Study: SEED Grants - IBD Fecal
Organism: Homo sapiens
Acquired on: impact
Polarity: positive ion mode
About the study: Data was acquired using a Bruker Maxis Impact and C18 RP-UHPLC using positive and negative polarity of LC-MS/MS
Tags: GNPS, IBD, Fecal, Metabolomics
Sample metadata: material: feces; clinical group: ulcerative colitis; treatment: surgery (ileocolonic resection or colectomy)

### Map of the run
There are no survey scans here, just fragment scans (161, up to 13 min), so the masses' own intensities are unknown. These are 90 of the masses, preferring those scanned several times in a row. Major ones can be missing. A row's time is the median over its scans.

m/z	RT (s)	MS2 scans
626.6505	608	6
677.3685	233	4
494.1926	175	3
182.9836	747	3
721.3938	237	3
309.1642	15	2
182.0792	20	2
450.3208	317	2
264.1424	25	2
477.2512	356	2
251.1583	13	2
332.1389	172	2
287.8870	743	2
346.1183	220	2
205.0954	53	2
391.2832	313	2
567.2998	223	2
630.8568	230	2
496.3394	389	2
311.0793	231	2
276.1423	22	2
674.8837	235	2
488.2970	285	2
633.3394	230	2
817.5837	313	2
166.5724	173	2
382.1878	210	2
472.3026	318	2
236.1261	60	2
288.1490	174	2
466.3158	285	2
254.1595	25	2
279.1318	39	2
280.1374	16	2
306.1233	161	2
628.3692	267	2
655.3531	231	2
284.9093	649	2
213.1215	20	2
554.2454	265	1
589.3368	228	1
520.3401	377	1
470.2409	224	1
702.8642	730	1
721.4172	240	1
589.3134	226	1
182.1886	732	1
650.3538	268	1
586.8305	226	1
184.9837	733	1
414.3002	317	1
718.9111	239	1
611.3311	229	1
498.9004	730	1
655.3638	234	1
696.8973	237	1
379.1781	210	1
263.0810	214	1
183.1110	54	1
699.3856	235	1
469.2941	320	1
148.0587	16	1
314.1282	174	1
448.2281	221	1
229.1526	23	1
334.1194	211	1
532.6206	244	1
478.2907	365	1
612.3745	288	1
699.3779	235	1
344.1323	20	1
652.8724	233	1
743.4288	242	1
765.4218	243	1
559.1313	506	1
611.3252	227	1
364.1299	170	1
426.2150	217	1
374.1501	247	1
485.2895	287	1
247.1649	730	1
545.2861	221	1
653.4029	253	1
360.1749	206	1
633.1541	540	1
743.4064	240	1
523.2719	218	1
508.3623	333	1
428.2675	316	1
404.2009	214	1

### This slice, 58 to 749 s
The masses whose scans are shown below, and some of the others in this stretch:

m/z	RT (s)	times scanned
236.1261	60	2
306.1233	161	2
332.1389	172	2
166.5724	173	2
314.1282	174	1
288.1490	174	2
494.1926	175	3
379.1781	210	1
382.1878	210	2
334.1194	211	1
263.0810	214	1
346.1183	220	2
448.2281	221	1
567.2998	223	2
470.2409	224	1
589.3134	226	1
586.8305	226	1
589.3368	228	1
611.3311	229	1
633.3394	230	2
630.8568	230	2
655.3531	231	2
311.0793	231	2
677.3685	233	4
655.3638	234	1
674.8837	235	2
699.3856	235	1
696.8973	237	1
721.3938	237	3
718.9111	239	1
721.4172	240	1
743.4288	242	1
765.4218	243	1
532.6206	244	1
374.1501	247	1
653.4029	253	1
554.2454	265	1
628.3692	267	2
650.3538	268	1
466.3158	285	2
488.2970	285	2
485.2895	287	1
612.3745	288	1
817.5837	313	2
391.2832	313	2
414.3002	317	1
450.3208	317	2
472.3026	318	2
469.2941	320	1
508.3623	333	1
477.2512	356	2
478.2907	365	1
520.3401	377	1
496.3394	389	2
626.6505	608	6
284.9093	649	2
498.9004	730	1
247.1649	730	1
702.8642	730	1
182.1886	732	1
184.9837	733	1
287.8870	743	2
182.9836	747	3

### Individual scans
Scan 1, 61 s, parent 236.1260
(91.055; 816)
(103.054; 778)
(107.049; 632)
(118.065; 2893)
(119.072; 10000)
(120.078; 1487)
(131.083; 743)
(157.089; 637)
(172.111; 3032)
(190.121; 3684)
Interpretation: Ion C13H18NO3+, likely [M+H]+ of C13H17NO3; structure open. Estimated probability 0.94. Class: Carboxylic acids and derivatives.
Candidates for C13H17NO3 [M+H]+, with the chance of each:
  CC(=O)C(C)NC(Cc1ccccc1)C(=O)O (in silico), p=0.19
  none of these, p=0.81
Peak formulas, by exact mass:
  m/z 190.121 C12H16NO+ (CH2O2 lost)
  m/z 172.111 C12H14N+ (CH2O2 + H2O lost)
  m/z 131.083 C10H11+
  m/z 118.065 C8H8N+
  m/z 107.049 C7H7O+
  m/z 103.054 C8H7+
  m/z 91.055 C7H7+

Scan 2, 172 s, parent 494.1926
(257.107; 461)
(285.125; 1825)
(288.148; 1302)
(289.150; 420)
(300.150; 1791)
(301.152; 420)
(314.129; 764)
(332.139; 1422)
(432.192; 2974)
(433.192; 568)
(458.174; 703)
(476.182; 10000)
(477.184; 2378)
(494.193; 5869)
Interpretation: Ion C23H29FN3O8+, likely [M+H]+ of C23H28FN3O8; structure open. Estimated probability 0.92. Class: Quinolines and derivatives.
Candidates for C23H28FN3O8 [M+H]+, with the chance of each:
  O=C(O)c1cn(C2CC2)c2cc(N3CCN(CC(=O)C(O)C(O)C(O)CO)CC3)c(F)cc2c1=O (in silico), p=0.15
  O=C(O)c1cn(C2CC2)c2cc(N3CCN(C4OC(CO)C(O)C(O)C4O)CC3)c(F)cc2c1=O, p=0.12
  none of these, p=0.73
Peak formulas, by exact mass:
  m/z 494.193 C23H29FN3O8+ (precursor)
  m/z 476.182 C23H27FN3O7+ (H2O lost)
  m/z 432.192 C22H27FN3O5+ (CH2O3 lost)
  m/z 332.139 C17H19FN3O3+
  m/z 314.129 C17H17FN3O2+
  m/z 288.148 C16H19FN3O+

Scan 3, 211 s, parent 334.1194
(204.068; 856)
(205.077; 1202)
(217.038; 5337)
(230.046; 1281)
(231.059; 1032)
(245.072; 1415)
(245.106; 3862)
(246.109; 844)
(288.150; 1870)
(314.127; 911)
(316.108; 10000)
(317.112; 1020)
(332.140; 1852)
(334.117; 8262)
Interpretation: Ion C16H17FN3O4+, likely [M+H]+ of C16H16FN3O4; structure open. Estimated probability 0.95.
Candidates for C16H16FN3O4 [M+H]+, with the chance of each:
  O=CNCCNc1cc2c(cc1F)c(=O)c(C(=O)O)cn2C1CC1 (in silico), p=0.17
  CC1COc2c(N3CC(N)C3)c(F)cc3c(=O)c(C(=O)O)cn1c23, p=0.08
  none of these, p=0.75
Peak formulas, by exact mass:
  m/z 334.117 C16H17FN3O4+ (precursor)
  m/z 316.108 C16H15FN3O3+ (H2O lost)
  m/z 245.106 C14H14FN2O+ (C2H3NO3 lost)
  m/z 205.077 C11H10FN2O+

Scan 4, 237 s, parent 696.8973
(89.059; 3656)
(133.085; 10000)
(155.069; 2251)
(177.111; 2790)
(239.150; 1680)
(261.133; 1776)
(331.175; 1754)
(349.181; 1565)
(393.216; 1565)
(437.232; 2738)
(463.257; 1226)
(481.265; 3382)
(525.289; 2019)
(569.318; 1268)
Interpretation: Small ions: 89.059 C4H9O2+. Possible markers: 89.059 (polyethylene glycol unit). No confident formula. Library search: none.

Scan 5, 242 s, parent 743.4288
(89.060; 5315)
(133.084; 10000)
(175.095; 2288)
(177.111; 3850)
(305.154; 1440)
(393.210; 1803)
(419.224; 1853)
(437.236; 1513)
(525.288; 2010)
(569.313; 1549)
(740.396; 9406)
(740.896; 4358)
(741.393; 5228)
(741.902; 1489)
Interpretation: Small ions: 89.060 C4H9O2+. Possible markers: 89.060 (polyethylene glycol unit). No confident formula. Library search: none.

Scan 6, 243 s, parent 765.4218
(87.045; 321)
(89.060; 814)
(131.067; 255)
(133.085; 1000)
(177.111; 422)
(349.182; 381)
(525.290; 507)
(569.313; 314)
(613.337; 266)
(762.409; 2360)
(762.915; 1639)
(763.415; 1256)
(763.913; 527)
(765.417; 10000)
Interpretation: Small ions: 89.060 C4H9O2+, 87.045 C4H7O2+. Possible markers: 89.060 (polyethylene glycol unit). No confident formula. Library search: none.

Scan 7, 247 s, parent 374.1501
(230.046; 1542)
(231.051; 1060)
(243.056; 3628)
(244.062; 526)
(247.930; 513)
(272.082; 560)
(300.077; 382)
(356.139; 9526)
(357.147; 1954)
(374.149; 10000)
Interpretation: Ion C19H21FN3O4+, likely [M+H]+ of C19H20FN3O4; structure open. Estimated probability 0.87. Class: Quinolines and derivatives. A better scan would help confirm this.
Candidates for C19H20FN3O4 [M+H]+, with the chance of each:
  N-acetylciprofloxacin, CC(=O)N1CCN(c2cc3c(cc2F)c(=O)c(C(=O)O)cn3C2CC2)CC1, p=0.21
  none of these, p=0.79
Peak formulas, by exact mass:
  m/z 374.149 C19H21FN3O4+ (precursor)
  m/z 356.139 C19H19FN3O3+ (H2O lost)
  m/z 300.077 C15H11FN3O3+ (C4H10O lost)

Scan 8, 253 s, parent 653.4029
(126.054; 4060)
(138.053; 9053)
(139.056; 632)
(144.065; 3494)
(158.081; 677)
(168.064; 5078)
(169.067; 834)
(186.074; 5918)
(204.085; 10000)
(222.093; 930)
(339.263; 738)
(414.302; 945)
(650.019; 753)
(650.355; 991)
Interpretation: Tentatively CC(=O)NC1C(OC2CCC3(C)C(C2)CC(O)C2C3CCC3(C)C(C(C)CCC(=O)NCC(=O)O)CCC23)OC(CO)C(O)C1O or a related isomer (C34H56N2O10, [M+H]+). Estimated probability 0.50. Class: Steroids and steroid derivatives.
Peak formulas, by exact mass:
  m/z 222.093 C8H16NO6+
  m/z 204.085 C8H14NO5+
  m/z 186.074 C8H12NO4+
  m/z 168.064 C8H10NO3+
  m/z 158.081 C7H12NO3+
  m/z 144.065 C6H10NO3+
  m/z 138.053 C7H8NO2+
  m/z 126.054 C6H8NO2+

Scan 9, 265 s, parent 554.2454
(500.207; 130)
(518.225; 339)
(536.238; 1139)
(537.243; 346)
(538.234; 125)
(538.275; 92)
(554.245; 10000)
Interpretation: Neutral losses: 2 H2O to 518.225, 3 H2O to 500.207. Ranked ion formulas (unconfirmed): C27H41NO9P+ 0.82; C32H37NNaO6+ 0.10. The first would be C27H40NO9P as [M+H]+. Under C27H41NO9P+: assigned ions: 536.238 C27H39NO8P+, 518.225 C27H37NO7P+. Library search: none.

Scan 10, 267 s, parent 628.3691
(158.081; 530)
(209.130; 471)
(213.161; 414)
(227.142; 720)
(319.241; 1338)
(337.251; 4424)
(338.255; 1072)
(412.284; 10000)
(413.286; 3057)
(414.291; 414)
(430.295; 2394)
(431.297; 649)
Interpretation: Ion C32H54NO11+, likely [M+H]+ of C32H53NO11; structure open. Estimated probability 0.99. Class: Steroids and steroid derivatives.
Candidates for C32H53NO11 [M+H]+, with the chance of each:
  CC(CCC(=O)NCC(=O)O)C1CCC2C3C(O)CC4CC(OC5OC(CO)C(O)C(O)C5O)CCC4(C)C3CC(O)C12C (in silico), p=0.18
  none of these, p=0.82
Peak formulas, by exact mass:
  m/z 430.295 C26H40NO4+
  m/z 412.284 C19H42NO8+
  m/z 337.251 C24H33O+
  m/z 319.241 C24H31+
  m/z 227.142 C16H19O+
  m/z 213.161 C16H21+
  m/z 209.130 C16H17+
  m/z 158.081 C7H12NO3+

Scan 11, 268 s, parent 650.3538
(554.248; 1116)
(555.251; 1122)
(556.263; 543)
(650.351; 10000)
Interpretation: Appears at about the same time as scan 10, and the two masses fit one molecule, C32H53NO11, as [M+H]+ there and [M+Na]+ here. So this ion is probably C32H53NNaO11+.
Peak formulas, by exact mass:
  m/z 650.351 C32H53NNaO11+ (precursor)
  m/z 556.263 C25H43NNaO11+ (C7H10 lost)
  m/z 554.248 C25H41NNaO11+ (C7H12 lost)

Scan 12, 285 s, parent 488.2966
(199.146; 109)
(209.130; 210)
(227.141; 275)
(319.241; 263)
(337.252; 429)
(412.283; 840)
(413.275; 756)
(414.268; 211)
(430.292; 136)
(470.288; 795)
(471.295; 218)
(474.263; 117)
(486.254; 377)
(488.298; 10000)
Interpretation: Tentatively glycocholic acid, CC(CCC(=O)NCC(=O)O)C1CCC2C3C(O)CC4CC(O)CCC4(C)C3CC(O)C12C (C26H43NO6, [M+Na]+). Estimated probability 0.59. Class: Steroids and steroid derivatives.
Candidates for C26H43NO6 [M+Na]+, with the chance of each:
  glycocholic acid, CC(CCC(=O)NCC(=O)O)C1CCC2C3C(O)CC4CC(O)CCC4(C)C3CC(O)C12C, p=0.59
  CC(CCC(=O)NCC(=O)O)C1CCC2C3(O)CCC4CC(O)CCC4(C)C3CC(O)C12C, p=0.04
  none of these, p=0.37
Peak formulas, by exact mass:
  m/z 488.298 C26H43NNaO6+ (precursor)
  m/z 470.288 C26H41NNaO5+ (H2O lost)

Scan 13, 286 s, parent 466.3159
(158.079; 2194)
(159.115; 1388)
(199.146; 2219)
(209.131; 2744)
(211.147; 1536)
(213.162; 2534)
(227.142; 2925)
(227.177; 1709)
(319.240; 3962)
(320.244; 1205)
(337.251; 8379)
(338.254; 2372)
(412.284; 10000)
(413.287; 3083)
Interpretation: Appears at about the same time as scan 12, and the two masses fit one molecule, C26H43NO6, as [M+Na]+ there and [M+H]+ here. [M+H]+, C26H43NO6, OC1CCC2(C)C(C1)CC(O)C1C2CC(O)C2(C)C(C(C)CCC(=O)NCC(=O)O)CCC12, glycocholic acid [level 2]. Compound class: Lipids and lipid-like molecules > Steroids and steroid derivatives.
Peak formulas, by exact mass:
  m/z 412.284 C26H38NO3+ (3 H2O lost)
  m/z 337.251 C24H33O+
  m/z 319.240 C24H31+
  m/z 227.177 C17H23+
  m/z 227.142 C16H19O+
  m/z 213.162 C16H21+
  m/z 211.147 C16H19+
  m/z 209.131 C16H17+
  m/z 199.146 C15H19+
  m/z 159.115 C12H15+
  m/z 158.079 C7H12NO3+ from *C(C)CCC(=O)NCC(=O)O

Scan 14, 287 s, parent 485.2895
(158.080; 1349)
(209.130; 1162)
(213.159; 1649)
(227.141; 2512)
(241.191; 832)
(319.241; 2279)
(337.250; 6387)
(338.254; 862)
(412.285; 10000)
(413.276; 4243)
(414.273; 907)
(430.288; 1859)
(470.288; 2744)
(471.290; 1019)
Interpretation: Best ion formula, uncertain: C27H42NaO6+. Another ion of the same compound would help confirm this.

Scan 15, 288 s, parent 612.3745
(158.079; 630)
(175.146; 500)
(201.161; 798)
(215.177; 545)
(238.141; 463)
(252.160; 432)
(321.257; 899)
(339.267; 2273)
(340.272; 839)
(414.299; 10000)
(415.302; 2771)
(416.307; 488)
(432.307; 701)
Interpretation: Ion C32H54NO10+, likely [M+H]+ of C32H53NO10; structure open. Estimated probability 0.96. Class: Steroids and steroid derivatives.
Candidates for C32H53NO10 [M+H]+, with the chance of each:
  CC(CCC(=O)NCC(=O)O)C1CCC2C3C(O)CC4CC(OC5OC(CO)C(O)C(O)C5O)CCC4(C)C3CCC12C (in silico), p=0.11
  CC(CCC(=O)NCC(=O)O)C1CCC2C3CCC4CC(OC5OC(CO)C(O)C(O)C5O)CCC4(C)C3CC(O)C12C, p=0.06
  none of these, p=0.83
Peak formulas, by exact mass:
  m/z 432.307 C26H42NO4+
  m/z 414.299 C26H40NO3+
  m/z 339.267 C24H35O+
  m/z 321.257 C24H33+
  m/z 252.160 C14H22NO3+
  m/z 238.141 C13H20NO3+
  m/z 215.177 C16H23+
  m/z 201.161 C15H21+
  m/z 175.146 C13H19+
  m/z 158.079 C7H12NO3+

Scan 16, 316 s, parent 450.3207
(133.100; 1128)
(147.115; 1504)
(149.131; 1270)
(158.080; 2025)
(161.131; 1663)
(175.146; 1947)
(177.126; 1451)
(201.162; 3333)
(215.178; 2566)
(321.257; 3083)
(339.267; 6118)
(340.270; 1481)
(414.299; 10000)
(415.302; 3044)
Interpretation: Likely Glycoursodeoxycholic acid, CC(CCC(=O)NCC(=O)O)C1CCC2C3C(O)CC4CC(O)CCC4(C)C3CCC12C (C26H43NO5, [M+H]+). Estimated probability 0.84. Class: Steroids and steroid derivatives.
Candidates for C26H43NO5 [M+H]+, with the chance of each:
  Glycoursodeoxycholic acid, CC(CCC(=O)NCC(=O)O)C1CCC2C3C(O)CC4CC(O)CCC4(C)C3CCC12C, p=0.84
  glycodeoxycholic acid, CC(CCC(=O)NCC(=O)O)C1CCC2C3CCC4CC(O)CCC4(C)C3CC(O)C12C, p=0.03
  none of these, p=0.13
Peak formulas, by exact mass:
  m/z 414.299 C26H40NO3+ (2 H2O lost)
  m/z 339.267 C24H35O+
  m/z 321.257 C24H33+
  m/z 215.178 C16H23+
  m/z 201.162 C15H21+
  m/z 177.126 C12H17O+
  m/z 175.146 C13H19+
  m/z 161.131 C12H17+
  m/z 158.080 C7H12NO3+ from *C(C)CCC(=O)NCC(=O)O
  m/z 149.131 C11H17+
  m/z 147.115 C11H15+
  m/z 133.100 C10H13+

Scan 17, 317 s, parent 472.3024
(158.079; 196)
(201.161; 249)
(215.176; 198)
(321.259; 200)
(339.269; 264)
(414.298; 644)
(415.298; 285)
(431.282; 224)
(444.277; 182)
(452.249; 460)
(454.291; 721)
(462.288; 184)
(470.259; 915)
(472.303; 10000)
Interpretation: Comes out with scan 16, and together they fit one molecule, C26H43NO5, as [M+H]+ there and [M+Na]+ here. That would make the ion C26H43NNaO5+.
Peak formulas, by exact mass:
  m/z 472.303 C26H43NNaO5+ (precursor)
  m/z 454.291 C26H41NNaO4+ (H2O lost)
  m/z 339.269 C24H35O+
  m/z 321.259 C17H37O5+

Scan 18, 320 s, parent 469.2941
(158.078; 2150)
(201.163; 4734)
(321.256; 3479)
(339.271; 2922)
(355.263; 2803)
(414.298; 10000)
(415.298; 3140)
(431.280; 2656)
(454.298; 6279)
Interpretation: Best ion formula, uncertain: C29H41O5+. A better scan would help confirm this. Some main peaks are unassigned, so the spectrum may be mixed.

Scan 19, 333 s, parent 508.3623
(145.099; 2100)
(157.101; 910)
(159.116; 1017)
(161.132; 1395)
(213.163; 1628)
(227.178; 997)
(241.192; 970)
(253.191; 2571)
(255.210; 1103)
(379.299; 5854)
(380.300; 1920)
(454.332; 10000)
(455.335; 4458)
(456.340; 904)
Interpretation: Ion C29H50NO6+, likely [M+H]+ of C29H49NO6; structure open. Estimated probability 0.96. Class: Steroids and steroid derivatives.
Candidates for C29H49NO6 [M+H]+, with the chance of each:
  CC(CCCC(C)C1CCC2C3C(O)CC4CC(O)CCC4(C)C3CC(O)C12C)C(=O)NCC(=O)O (in silico), p=0.16
  none of these, p=0.84
Peak formulas, by exact mass:
  m/z 454.332 C29H44NO3+ (3 H2O lost)
  m/z 255.210 C19H27+
  m/z 253.191 C19H25+
  m/z 241.192 C18H25+
  m/z 227.178 C17H23+
  m/z 213.163 C16H21+
  m/z 161.132 C12H17+
  m/z 159.116 C12H15+
  m/z 157.101 C12H13+
  m/z 145.099 C11H13+

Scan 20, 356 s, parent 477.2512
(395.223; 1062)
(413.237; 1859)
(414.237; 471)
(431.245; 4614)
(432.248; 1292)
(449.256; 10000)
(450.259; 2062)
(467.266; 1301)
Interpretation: Neutral losses: CO to 449.256, CH2O2 to 431.245, CH2O2 + H2O to 413.237. No confident formula. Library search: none.

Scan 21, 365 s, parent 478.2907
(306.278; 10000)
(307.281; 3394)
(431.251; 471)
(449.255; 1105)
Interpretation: Tentatively GP-NAE 18:2, CCCCCC=CCC=CCCCCCCCC(=O)NCCOP(=O)(O)OCC(O)CO or a related isomer (C23H44NO7P, [M+H]+). Estimated probability 0.63.
Peak formulas, by exact mass:
  m/z 431.251 C22H40O6P+ (CH5NO lost)
  m/z 306.278 C20H36NO+

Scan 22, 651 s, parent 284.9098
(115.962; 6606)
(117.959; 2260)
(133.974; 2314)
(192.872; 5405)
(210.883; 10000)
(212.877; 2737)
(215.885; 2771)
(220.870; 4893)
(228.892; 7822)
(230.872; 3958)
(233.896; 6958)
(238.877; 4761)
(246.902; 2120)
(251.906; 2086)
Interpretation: Likely inorganic or metal-containing ion. Estimated probability 0.80.

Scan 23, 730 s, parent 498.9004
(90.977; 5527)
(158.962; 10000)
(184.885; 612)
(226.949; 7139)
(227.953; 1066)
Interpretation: Likely salt cluster ion. Estimated probability 0.96.

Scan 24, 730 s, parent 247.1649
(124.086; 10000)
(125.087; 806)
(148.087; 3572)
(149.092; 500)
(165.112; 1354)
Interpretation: Best ion formula, uncertain: C12H19N6+. Estimated probability 0.74.
Peak formulas, by exact mass:
  m/z 165.112 C8H13N4+ (C4H6N2 lost)
  m/z 148.087 C8H10N3+ (C4H9N3 lost)
  m/z 124.086 C6H10N3+

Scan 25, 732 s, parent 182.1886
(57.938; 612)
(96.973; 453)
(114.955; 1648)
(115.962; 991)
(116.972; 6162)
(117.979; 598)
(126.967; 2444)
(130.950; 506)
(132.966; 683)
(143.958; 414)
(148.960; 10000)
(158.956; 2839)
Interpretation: Likely inorganic or metal-containing ion. Estimated probability 0.80.

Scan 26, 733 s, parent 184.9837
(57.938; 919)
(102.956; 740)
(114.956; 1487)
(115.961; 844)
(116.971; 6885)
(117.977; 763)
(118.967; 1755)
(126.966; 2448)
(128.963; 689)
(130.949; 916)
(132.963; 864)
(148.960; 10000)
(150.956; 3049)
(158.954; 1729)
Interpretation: Likely inorganic or metal-containing ion. Estimated probability 0.80.

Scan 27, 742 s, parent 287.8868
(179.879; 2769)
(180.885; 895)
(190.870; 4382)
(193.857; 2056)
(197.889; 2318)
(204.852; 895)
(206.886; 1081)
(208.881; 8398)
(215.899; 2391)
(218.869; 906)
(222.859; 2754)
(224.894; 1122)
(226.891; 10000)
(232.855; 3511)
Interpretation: Likely inorganic or metal-containing ion. Estimated probability 0.80.

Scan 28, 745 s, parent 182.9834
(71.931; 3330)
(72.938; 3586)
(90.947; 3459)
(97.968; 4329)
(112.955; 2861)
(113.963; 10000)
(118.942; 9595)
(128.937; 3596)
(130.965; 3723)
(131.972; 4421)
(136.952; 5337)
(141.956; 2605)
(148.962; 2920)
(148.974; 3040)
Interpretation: Likely inorganic or metal-containing ion. Estimated probability 0.80.

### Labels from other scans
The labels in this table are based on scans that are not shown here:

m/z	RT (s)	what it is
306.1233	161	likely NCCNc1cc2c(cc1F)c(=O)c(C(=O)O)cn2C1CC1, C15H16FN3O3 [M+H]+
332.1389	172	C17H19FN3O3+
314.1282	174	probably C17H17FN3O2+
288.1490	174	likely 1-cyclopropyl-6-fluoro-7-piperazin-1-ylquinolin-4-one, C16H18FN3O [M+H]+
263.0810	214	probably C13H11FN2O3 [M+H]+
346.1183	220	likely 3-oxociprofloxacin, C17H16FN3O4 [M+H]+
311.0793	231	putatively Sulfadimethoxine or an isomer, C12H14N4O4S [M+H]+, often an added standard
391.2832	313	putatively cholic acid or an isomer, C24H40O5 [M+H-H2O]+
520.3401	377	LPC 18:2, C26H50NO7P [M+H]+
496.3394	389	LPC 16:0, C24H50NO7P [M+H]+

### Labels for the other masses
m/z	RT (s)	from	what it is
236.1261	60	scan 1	probably C13H17NO3 [M+H]+
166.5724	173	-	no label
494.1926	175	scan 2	probably C23H28FN3O8 [M+H]+
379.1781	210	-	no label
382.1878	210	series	likely a PEG-type polymer or detergent, one of a series 44.026 Da apart in neutral mass
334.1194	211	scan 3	probably C16H16FN3O4 [M+H]+
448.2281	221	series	likely a PEG-type polymer or detergent, one of a series 44.026 Da apart in neutral mass
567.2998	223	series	likely a PEG-type polymer or detergent, one of a series 44.026 Da apart in neutral mass
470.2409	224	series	likely a PEG-type polymer or detergent, one of a series 44.026 Da apart in neutral mass
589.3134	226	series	likely a PEG-type polymer or detergent, one of a series 44.026 Da apart in neutral mass
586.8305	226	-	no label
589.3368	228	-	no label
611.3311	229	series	likely a PEG-type polymer or detergent, one of a series 44.026 Da apart in neutral mass
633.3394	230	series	likely a PEG-type polymer or detergent, one of a series 44.026 Da apart in neutral mass
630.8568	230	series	likely a PEG-type polymer or detergent, one of a series 44.026 Da apart in neutral mass
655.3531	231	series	likely a PEG-type polymer or detergent, one of a series 44.026 Da apart in neutral mass
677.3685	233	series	likely a PEG-type polymer or detergent, one of a series 44.026 Da apart in neutral mass
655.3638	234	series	likely a PEG-type polymer or detergent, one of a series 44.026 Da apart in neutral mass
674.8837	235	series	likely a PEG-type polymer or detergent, one of a series 44.026 Da apart in neutral mass
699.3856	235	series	likely a PEG-type polymer or detergent, one of a series 44.026 Da apart in neutral mass
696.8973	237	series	likely a PEG-type polymer or detergent, one of a series 44.026 Da apart in neutral mass
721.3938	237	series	likely a PEG-type polymer or detergent, one of a series 44.026 Da apart in neutral mass
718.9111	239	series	likely a PEG-type polymer or detergent, one of a series 44.026 Da apart in neutral mass
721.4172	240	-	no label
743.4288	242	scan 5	no label
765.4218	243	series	likely a PEG-type polymer or detergent, one of a series 44.026 Da apart in neutral mass
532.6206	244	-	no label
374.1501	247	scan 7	probably C19H20FN3O4 [M+H]+
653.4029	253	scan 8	tentatively CC(=O)NC1C(OC2CCC3(C)C(C2)CC(O)C2C3CCC3(C)C(C(C)CCC(=O)NCC(=O)O)CCC23)OC(CO)C(O)C1O or an isomer, C34H56N2O10 [M+H]+
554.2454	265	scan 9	no label
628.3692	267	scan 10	probably C32H53NO11 [M+H]+
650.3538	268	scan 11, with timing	probably [M+Na]+ of the molecule that gives 628.3692 (C32H53NO11)
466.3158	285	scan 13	putatively glycocholic acid, C26H43NO6 [M+H]+
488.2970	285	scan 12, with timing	probably [M+Na]+ of the molecule that gives 466.3158 (putatively glycocholic acid)
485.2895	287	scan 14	tentatively C27H42NaO6+
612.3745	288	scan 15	probably C32H53NO10 [M+H]+
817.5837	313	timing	probably [2M+H]+ of the molecule that gives 391.2832 (putatively cholic acid or an isomer)
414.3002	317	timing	probably [M+H-2H2O]+ of the molecule that gives 450.3208 (likely Glycoursodeoxycholic acid)
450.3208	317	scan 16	likely Glycoursodeoxycholic acid, C26H43NO5 [M+H]+
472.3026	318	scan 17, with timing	probably [M+Na]+ of the molecule that gives 450.3208 (likely Glycoursodeoxycholic acid)
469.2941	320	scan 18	tentatively C29H41O5+ (the spectrum may be mixed)
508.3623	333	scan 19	probably C29H49NO6 [M+H]+
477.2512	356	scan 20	no label
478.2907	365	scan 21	tentatively GP-NAE 18:2 or an isomer, C23H44NO7P [M+H]+
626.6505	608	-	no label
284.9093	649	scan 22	probably an inorganic or metal-containing ion
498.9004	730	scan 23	probably a salt cluster ion
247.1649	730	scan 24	tentatively C12H19N6+
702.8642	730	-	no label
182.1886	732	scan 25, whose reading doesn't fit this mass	no label
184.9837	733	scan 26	probably an inorganic or metal-containing ion
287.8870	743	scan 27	probably an inorganic or metal-containing ion
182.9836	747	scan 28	probably an inorganic or metal-containing ion

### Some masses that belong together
- At 267 s, 2 masses probably come from one molecule, C32H53NO11: 628.3692 [M+H]+ and 650.3538 [M+Na]+.
- At 285 s, 2 masses probably come from one molecule, putatively glycocholic acid (C26H43NO6): 466.3158 [M+H]+ and 488.2970 [M+Na]+.
- At 313 s, 2 masses probably come from one molecule, putatively cholic acid or an isomer (C24H40O5): 391.2832 [M+H-H2O]+ and 817.5837 [2M+H]+.
- At 317 s, 3 masses probably come from one molecule, likely Glycoursodeoxycholic acid (C26H43NO5): 450.3208 [M+H]+, 472.3026 [M+Na]+ and 414.3002 [M+H-2H2O]+.